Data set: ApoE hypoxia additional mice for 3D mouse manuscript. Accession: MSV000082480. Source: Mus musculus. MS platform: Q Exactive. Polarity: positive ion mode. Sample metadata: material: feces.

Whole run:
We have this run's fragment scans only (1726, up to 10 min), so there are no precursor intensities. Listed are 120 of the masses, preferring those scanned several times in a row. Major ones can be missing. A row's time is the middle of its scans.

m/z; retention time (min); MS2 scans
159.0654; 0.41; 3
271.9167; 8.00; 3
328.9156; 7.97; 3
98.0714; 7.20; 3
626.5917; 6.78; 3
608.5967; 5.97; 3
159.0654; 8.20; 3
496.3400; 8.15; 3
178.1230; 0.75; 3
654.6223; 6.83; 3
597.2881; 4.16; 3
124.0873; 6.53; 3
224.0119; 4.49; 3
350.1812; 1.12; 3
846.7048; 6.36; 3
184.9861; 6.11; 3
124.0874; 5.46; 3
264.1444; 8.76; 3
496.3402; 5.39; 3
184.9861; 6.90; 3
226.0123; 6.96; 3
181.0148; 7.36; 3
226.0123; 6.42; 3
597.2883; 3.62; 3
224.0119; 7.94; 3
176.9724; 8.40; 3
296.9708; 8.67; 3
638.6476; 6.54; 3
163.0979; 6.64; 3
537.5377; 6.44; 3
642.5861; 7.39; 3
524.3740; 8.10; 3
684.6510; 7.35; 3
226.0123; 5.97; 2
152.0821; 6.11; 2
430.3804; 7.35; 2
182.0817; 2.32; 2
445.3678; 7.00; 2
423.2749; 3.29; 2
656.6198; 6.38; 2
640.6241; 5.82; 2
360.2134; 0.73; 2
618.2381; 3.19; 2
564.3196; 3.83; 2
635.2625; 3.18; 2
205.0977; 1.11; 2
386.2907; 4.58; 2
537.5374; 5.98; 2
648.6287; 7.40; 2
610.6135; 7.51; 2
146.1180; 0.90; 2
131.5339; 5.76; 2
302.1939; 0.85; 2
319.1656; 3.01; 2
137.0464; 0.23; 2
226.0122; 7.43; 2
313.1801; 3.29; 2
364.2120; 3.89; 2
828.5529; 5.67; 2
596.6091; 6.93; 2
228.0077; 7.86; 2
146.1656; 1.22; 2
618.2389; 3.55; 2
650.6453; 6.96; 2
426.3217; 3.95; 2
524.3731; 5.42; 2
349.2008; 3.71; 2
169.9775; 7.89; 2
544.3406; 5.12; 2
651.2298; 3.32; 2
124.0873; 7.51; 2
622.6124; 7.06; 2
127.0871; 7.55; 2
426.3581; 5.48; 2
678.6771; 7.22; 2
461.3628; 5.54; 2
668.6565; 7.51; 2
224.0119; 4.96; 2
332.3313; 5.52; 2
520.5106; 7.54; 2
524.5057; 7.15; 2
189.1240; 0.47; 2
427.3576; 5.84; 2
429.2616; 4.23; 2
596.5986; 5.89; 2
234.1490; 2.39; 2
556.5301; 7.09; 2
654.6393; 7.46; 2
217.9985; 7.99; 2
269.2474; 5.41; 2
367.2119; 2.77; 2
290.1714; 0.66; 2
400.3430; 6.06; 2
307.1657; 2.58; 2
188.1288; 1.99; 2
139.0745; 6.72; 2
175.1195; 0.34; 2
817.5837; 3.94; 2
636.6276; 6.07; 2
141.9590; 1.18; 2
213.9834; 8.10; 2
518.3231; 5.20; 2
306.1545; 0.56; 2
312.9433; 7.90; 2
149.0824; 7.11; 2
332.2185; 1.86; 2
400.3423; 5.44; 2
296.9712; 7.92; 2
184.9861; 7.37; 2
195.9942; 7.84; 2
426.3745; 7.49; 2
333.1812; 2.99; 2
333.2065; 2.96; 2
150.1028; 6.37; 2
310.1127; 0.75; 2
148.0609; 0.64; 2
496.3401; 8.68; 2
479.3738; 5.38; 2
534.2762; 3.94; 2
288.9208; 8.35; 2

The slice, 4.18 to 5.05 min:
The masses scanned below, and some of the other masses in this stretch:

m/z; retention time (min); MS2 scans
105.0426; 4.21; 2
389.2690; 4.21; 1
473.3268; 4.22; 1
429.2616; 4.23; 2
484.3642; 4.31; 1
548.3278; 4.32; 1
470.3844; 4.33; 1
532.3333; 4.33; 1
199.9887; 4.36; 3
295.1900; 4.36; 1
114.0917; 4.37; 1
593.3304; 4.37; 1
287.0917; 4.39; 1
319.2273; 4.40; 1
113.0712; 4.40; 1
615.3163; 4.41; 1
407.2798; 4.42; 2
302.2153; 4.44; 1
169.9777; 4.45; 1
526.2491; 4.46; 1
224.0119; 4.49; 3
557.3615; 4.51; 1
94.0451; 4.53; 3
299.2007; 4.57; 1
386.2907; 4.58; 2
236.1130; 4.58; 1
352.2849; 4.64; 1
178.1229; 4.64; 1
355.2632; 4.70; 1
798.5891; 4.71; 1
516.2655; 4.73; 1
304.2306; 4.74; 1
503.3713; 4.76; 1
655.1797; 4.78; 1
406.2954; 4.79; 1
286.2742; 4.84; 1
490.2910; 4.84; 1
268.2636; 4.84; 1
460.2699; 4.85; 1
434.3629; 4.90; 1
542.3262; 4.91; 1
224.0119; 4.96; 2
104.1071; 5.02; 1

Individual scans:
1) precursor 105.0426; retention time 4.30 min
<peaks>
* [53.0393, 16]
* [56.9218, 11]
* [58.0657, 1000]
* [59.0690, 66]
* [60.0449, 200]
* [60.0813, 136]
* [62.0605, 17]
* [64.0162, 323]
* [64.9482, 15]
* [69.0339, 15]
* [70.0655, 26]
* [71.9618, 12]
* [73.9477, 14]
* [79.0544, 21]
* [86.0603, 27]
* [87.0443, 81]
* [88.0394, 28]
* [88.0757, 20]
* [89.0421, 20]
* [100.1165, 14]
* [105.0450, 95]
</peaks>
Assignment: Composition C4H6N2Na+; not identified further. This ion alone may not settle the call.

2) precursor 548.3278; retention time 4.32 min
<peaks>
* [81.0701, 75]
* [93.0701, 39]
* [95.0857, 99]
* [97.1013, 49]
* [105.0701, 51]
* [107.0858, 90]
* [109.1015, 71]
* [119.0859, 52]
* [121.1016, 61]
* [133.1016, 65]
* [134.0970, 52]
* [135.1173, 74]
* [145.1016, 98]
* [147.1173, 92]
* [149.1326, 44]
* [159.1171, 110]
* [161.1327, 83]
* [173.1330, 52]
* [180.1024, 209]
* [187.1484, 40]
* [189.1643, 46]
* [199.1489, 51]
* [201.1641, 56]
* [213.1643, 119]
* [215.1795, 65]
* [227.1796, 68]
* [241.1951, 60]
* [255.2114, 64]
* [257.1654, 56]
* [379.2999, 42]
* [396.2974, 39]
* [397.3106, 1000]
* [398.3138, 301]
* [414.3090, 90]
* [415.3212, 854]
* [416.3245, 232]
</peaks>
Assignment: Composition C27H50NO8S+; not identified further.

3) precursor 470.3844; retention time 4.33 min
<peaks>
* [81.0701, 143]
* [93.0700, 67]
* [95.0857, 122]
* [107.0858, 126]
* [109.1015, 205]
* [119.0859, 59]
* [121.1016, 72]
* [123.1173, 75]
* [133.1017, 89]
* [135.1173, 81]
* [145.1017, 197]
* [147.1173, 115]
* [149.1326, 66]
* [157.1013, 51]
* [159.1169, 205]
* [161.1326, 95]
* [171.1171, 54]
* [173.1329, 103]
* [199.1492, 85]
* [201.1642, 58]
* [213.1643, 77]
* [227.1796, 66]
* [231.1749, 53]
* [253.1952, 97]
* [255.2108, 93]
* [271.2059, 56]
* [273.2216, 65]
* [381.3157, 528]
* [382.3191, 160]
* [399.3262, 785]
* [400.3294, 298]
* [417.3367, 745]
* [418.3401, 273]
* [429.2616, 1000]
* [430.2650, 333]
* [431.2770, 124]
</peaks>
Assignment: Ion C27H52NO5+, likely [M+NH4]+ of C27H48O5; structure open. Estimated probability 0.99.
Ranked candidates for C27H48O5 [M+NH4]+:
5beta-Bufol, CC(CCCC(C)(O)CO)C1CCC2C3C(O)CC4CC(O)CCC4(C)C3CC(O)C12C: 0.07
5b-Cholestane-3a,7a,12a,23R,25-pentol, CC(CC(O)CC(C)(C)O)C1CCC2C3C(O)CC4CC(O)CCC4(C)C3CC(O)C12C: 0.05
Latimerol, CC(CCCC(CO)CO)C1CCC2C3C(O)CC4CC(O)CCC4(C)C3CC(O)C12C: 0.04
5b-Cholestane-3a,7a,12a,24,25-pentol, CC(CCC(O)C(C)(C)O)C1CCC2C3C(O)CC4CC(O)CCC4(C)C3CC(O)C12C: 0.03
none of these: 0.81
Assigned peaks:
m/z 417.3367 C27H45O3+ (2 H2O + NH3 lost)
m/z 399.3262 C27H43O2+
m/z 381.3157 C27H41O+
m/z 255.2108 C19H27+
m/z 253.1952 C19H25+
m/z 231.1749 C16H23O+
m/z 227.1796 C17H23+
m/z 213.1643 C16H21+
m/z 201.1642 C15H21+
m/z 199.1492 C15H19+
m/z 173.1329 C13H17+
m/z 171.1171 C13H15+
m/z 161.1326 C12H17+
m/z 159.1169 C12H15+
m/z 157.1013 C12H13+
m/z 149.1326 C11H17+
m/z 147.1173 C11H15+
m/z 145.1017 C11H13+
m/z 135.1173 C10H15+
m/z 133.1017 C10H13+
m/z 123.1173 C9H15+
m/z 121.1016 C9H13+
m/z 119.0859 C9H11+
m/z 109.1015 C8H13+
m/z 107.0858 C8H11+
m/z 95.0857 C7H11+
m/z 93.0700 C7H9+
m/z 81.0701 C6H9+

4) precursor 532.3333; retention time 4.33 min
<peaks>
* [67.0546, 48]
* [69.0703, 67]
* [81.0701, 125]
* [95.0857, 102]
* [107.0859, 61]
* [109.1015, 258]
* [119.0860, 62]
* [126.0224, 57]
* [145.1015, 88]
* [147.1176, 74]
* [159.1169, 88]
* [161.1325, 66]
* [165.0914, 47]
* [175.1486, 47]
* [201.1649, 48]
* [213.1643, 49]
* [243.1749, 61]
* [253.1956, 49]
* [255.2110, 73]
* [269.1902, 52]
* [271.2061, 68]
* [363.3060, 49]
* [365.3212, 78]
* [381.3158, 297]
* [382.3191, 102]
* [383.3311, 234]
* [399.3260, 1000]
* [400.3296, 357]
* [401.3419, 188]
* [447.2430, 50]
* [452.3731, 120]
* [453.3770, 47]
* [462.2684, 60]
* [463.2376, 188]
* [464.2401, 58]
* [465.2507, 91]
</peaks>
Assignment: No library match. Formula: undetermined. Small ions: 161.1325 C12H17+, 159.1169 C12H15+, 147.1176 C11H15+, 145.1015 C11H13+, 119.0860 C9H11+, 109.1015 C8H13+, 107.0859 C8H11+, 95.0857 C7H11+, 81.0701 C6H9+, 69.0703 C5H9+.

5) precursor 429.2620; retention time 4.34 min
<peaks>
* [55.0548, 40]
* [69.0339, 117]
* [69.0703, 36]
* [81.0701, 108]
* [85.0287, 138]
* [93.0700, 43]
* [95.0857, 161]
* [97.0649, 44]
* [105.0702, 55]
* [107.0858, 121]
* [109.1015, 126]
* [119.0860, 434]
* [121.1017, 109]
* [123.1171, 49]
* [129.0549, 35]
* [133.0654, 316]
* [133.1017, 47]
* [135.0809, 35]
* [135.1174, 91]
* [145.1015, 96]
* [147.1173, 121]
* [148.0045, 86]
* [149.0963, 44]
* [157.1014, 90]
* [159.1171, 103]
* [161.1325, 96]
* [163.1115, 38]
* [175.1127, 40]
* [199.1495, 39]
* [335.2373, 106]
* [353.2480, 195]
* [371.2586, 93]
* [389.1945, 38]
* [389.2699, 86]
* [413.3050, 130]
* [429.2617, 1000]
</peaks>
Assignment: Ion C24H38NaO5+, likely [M+Na]+ of C24H38O5; structure open. Estimated probability 0.88.
Assigned peaks:
m/z 429.2617 C24H38NaO5+ precursor
m/z 389.2699 C24H37O4+ (HNaO lost)
m/z 371.2586 C24H35O3+
m/z 353.2480 C24H33O2+
m/z 335.2373 C24H31O+
m/z 199.1495 C15H19+
m/z 175.1127 C12H15O+
m/z 163.1115 C11H15O+
m/z 161.1325 C12H17+
m/z 159.1171 C12H15+
m/z 157.1014 C12H13+
m/z 149.0963 C10H13O+
m/z 147.1173 C11H15+
m/z 145.1015 C11H13+
m/z 135.1174 C10H15+
m/z 135.0809 C9H11O+
m/z 133.1017 C10H13+
m/z 133.0654 C9H9O+
m/z 129.0549 C6H9O3+
m/z 123.1171 C9H15+
m/z 121.1017 C9H13+
m/z 119.0860 C9H11+
m/z 109.1015 C8H13+
m/z 107.0858 C8H11+
m/z 105.0702 C8H9+
m/z 97.0649 C6H9O+
m/z 95.0857 C7H11+
m/z 93.0700 C7H9+
m/z 85.0287 C4H5O2+
m/z 81.0701 C6H9+
m/z 69.0703 C5H9+
m/z 69.0339 C4H5O+
m/z 55.0548 C4H7+

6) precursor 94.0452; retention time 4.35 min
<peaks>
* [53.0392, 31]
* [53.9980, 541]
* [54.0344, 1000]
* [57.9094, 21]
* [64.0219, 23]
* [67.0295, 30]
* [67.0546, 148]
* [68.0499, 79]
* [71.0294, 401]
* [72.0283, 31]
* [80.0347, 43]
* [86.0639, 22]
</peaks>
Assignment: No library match. Formula: undetermined.

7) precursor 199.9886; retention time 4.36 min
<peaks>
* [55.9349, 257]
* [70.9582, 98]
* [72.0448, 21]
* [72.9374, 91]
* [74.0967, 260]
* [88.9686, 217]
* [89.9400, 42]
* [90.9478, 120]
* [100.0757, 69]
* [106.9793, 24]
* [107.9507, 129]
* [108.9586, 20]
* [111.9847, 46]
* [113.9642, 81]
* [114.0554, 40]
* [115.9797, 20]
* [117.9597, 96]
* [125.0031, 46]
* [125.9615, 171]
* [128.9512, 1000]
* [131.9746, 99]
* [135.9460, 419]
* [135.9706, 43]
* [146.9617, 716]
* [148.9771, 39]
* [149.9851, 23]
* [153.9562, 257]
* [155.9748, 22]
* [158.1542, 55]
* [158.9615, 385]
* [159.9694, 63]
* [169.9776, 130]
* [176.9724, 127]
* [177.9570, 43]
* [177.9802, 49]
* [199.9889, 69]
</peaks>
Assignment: Likely inorganic or metal-containing ion. Estimated probability 0.80.

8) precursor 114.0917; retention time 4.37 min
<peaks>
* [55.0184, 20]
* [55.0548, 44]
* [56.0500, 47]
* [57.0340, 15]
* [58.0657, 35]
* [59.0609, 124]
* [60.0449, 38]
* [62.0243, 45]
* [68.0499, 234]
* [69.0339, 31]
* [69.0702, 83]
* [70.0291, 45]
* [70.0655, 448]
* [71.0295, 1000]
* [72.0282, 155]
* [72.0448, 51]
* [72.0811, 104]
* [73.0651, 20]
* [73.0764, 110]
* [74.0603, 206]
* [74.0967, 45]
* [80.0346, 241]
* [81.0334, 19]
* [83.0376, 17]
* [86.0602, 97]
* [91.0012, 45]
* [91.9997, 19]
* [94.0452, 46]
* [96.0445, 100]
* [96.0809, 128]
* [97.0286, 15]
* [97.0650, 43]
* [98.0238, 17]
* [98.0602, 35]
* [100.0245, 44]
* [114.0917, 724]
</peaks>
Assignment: Ion C6H12NO+, likely [M+H]+ of C6H11NO; structure open.

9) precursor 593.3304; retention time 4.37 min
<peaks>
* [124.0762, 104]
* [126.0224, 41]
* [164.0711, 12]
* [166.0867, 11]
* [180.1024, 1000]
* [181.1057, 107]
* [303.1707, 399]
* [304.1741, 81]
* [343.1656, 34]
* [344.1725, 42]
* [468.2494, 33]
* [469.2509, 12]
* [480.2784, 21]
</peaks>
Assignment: Tentatively Urobilinogen, CCC1=C(C)C(Cc2[nH]c(Cc3[nH]c(CC4NC(=O)C(C)=C4CC)c(C)c3CCC(=O)O)c(CCC(=O)O)c2C)NC1=O (C33H44N4O6, [M+H]+). Estimated probability 0.65. Likely class: Tetrapyrroles and derivatives.
Ranked candidates for C33H44N4O6 [M+H]+:
Urobilinogen, CCC1=C(C)C(Cc2[nH]c(Cc3[nH]c(CC4NC(=O)C(C)=C4CC)c(C)c3CCC(=O)O)c(CCC(=O)O)c2C)NC1=O: 0.65
CCC1=C(C)C(Cc2[nH]c(Cc3[nH]c(CC4NC(=O)C(CC)=C4C)c(C)c3CCC(=O)O)c(CCC(=O)O)c2C)NC1=O: 0.06
none of these: 0.29
Assigned peaks:
m/z 303.1707 C17H23N2O3+
m/z 180.1024 C10H14NO2+
m/z 124.0762 C7H10NO+

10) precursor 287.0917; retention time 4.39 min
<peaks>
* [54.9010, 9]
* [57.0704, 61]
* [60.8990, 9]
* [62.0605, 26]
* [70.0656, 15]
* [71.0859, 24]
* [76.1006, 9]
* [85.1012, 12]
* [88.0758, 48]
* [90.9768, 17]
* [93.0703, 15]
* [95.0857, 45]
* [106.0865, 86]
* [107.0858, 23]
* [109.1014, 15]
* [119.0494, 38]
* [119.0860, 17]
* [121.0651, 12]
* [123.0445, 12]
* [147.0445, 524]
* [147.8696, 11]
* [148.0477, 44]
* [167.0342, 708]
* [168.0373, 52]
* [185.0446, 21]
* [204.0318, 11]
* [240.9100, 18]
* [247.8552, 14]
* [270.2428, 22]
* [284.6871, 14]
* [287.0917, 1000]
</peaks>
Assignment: [M+H]+ of C16H14O5, probably Sakuranetin, COc1cc(O)c2c(c1)OC(c1ccc(O)cc1)CC2=O. Estimated probability 0.72.
Ranked candidates for C16H14O5 [M+H]+:
Sakuranetin, COc1cc(O)c2c(c1)OC(c1ccc(O)cc1)CC2=O: 0.72
none of these: 0.28
Assigned peaks:
m/z 287.0917 C16H15O5+ precursor
m/z 167.0342 C8H7O4+ (C8H8O lost)
m/z 147.0445 C9H7O2+ (C7H8O3 lost)
m/z 119.0494 C8H7O+ (C8H8O4 lost)
m/z 57.0704 C4H9+

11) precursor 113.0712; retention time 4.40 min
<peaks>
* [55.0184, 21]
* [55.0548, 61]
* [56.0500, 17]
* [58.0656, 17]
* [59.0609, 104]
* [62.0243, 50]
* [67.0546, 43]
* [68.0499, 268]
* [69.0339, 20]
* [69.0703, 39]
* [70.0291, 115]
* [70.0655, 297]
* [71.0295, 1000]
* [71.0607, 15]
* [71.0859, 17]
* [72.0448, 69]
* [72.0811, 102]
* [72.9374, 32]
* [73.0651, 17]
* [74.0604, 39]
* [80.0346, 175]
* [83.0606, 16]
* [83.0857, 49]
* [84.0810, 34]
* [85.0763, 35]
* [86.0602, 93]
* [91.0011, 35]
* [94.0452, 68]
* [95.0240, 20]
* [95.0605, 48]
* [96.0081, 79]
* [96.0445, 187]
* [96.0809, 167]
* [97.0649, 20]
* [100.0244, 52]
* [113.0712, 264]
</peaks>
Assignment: Best ion formula, uncertain: C5H9N2O+.

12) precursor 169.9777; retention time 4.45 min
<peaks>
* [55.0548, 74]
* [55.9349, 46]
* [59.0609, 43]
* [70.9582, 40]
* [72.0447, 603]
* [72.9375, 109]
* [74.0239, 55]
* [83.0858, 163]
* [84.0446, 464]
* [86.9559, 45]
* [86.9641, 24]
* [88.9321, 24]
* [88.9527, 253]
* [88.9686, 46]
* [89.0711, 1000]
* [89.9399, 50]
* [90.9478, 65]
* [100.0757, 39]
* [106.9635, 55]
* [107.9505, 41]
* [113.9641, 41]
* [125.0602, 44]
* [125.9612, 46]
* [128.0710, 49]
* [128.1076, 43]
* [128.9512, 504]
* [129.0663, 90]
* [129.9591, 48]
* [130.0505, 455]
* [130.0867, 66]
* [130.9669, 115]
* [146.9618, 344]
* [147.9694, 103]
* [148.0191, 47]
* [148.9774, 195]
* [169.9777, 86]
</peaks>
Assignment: Likely inorganic or metal-containing ion. Estimated probability 0.80.

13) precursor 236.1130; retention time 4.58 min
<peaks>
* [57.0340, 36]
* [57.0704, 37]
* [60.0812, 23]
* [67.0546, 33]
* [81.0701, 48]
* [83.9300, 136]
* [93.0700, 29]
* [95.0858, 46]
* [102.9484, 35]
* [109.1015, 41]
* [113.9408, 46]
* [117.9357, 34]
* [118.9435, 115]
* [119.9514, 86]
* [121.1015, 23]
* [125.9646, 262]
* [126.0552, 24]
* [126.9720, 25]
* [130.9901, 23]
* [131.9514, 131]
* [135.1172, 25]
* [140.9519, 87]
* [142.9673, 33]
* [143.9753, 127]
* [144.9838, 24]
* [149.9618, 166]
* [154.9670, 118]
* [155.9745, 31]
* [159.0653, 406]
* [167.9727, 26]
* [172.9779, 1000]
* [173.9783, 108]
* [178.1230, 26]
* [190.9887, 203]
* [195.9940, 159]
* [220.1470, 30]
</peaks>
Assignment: Composition C9H18NO6+; not identified further. Some main peaks are unassigned, so the spectrum may be mixed.

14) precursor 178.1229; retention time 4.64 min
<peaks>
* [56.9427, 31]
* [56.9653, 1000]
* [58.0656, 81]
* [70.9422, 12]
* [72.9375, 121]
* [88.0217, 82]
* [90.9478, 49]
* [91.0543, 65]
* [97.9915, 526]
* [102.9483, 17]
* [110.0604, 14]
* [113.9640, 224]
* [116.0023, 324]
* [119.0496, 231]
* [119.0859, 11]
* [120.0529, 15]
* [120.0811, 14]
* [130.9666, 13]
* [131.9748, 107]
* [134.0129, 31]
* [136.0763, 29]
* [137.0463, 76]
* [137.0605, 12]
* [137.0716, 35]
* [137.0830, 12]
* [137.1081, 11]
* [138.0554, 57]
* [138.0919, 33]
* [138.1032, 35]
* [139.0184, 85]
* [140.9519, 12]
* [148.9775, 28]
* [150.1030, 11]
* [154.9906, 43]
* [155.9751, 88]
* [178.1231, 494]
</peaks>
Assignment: Best ion formula, uncertain: C11H16NO+. This spectrum alone may not be enough to confirm it. Some main peaks are unassigned, so the spectrum may be mixed.

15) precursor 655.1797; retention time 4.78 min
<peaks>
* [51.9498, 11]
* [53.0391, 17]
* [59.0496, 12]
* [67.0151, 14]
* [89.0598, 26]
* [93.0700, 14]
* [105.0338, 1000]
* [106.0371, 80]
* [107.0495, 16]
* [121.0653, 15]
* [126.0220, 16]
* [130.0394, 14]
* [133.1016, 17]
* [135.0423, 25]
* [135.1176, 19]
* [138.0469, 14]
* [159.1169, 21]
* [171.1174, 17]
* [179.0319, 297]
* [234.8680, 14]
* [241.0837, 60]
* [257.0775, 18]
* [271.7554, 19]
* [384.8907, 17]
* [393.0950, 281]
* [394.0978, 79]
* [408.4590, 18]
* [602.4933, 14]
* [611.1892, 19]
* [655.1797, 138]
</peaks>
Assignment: Ion C34H32NaO12+, likely [M+Na]+ of C34H32O12; structure open. Estimated probability 0.78.
Assigned peaks:
m/z 655.1797 C34H32NaO12+ precursor
m/z 393.0950 C20H18NaO7+
m/z 241.0837 C13H14NaO3+
m/z 179.0319 C7H8NaO4+
m/z 105.0338 C7H5O+

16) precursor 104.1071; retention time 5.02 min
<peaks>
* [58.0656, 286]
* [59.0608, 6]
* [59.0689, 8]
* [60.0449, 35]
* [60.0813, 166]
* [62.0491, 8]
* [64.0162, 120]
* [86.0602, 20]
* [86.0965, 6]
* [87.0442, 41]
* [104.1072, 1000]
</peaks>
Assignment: Tentatively Choline, C[N+](C)(C)CCO or a related isomer (C5H14NO, [M]+). Estimated probability 0.67.
Ranked candidates for C5H14NO [M]+:
Choline, C[N+](C)(C)CCO: 0.47
none of these: 0.53
Assigned peaks:
m/z 104.1072 C5H14NO+ precursor
m/z 60.0813 C3H10N+ (C2H4O lost)
m/z 60.0449 C2H6NO+ (C3H8 lost)
m/z 58.0656 C3H8N+ (C2H6O lost)

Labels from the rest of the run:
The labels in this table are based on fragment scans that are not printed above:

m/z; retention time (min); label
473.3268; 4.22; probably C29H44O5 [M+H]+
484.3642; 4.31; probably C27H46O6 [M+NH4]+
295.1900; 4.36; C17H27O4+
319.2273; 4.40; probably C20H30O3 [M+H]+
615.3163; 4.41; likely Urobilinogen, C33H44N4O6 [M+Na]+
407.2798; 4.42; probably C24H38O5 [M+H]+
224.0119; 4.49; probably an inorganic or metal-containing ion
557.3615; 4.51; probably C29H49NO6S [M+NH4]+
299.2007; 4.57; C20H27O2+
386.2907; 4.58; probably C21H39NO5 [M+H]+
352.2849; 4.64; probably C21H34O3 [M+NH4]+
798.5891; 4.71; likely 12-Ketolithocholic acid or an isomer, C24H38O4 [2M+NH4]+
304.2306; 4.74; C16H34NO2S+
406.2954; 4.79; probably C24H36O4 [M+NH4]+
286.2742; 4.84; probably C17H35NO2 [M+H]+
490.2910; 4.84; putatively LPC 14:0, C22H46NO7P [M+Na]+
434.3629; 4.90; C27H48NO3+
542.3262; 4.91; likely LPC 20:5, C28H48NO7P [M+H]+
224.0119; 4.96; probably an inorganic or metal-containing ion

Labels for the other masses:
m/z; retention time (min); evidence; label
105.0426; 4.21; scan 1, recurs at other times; probably C4H6N2Na+ (perhaps background, or a peak's tail)
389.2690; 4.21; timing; probably [M+H-H2O]+ of the molecule that gives 429.2616 (C24H38O5)
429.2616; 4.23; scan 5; probably C24H38O5 [M+Na]+
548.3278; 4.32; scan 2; probably C27H50NO8S+
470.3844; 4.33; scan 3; probably C27H48O5 [M+NH4]+
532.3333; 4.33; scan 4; not assigned
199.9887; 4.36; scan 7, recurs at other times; probably an inorganic or metal-containing ion (perhaps background, or a peak's tail)
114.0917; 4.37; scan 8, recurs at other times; probably C6H11NO [M+H]+ (perhaps background, or a peak's tail)
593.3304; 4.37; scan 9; tentatively Urobilinogen, C33H44N4O6 [M+H]+
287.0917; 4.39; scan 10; likely Sakuranetin, C16H14O5 [M+H]+
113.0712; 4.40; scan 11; tentatively C5H9N2O+
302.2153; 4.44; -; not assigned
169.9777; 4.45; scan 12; probably an inorganic or metal-containing ion
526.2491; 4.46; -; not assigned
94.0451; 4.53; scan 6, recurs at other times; not assigned (perhaps background, or a peak's tail)
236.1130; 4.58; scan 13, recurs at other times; probably C9H18NO6+ (the spectrum may be mixed) (perhaps background, or a peak's tail)
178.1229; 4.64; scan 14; tentatively C11H16NO+ (the spectrum may be mixed)
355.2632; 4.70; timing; probably [M+H-2H2O]+ of the molecule that gives 798.5891 (likely 12-Ketolithocholic acid or an isomer)
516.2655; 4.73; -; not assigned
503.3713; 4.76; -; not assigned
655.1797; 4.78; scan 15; probably C34H32O12 [M+Na]+
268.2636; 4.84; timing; probably [M+H-H2O]+ of the molecule that gives 286.2742 (C17H35NO2)
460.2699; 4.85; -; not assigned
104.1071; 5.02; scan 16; tentatively Choline or an isomer, C5H14NO [M]+

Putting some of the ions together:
- At 4.23 min, 2 masses probably come from one molecule, C24H38O5: 429.2616 [M+Na]+ and 389.2690 [M+H-H2O]+.
- At 4.71 min, 2 masses probably come from one molecule, likely 12-Ketolithocholic acid or an isomer (C24H38O4): 798.5891 [2M+NH4]+ and 355.2632 [M+H-2H2O]+.
- At 4.84 min, 2 masses probably come from one molecule, C17H35NO2: 286.2742 [M+H]+ and 268.2636 [M+H-H2O]+.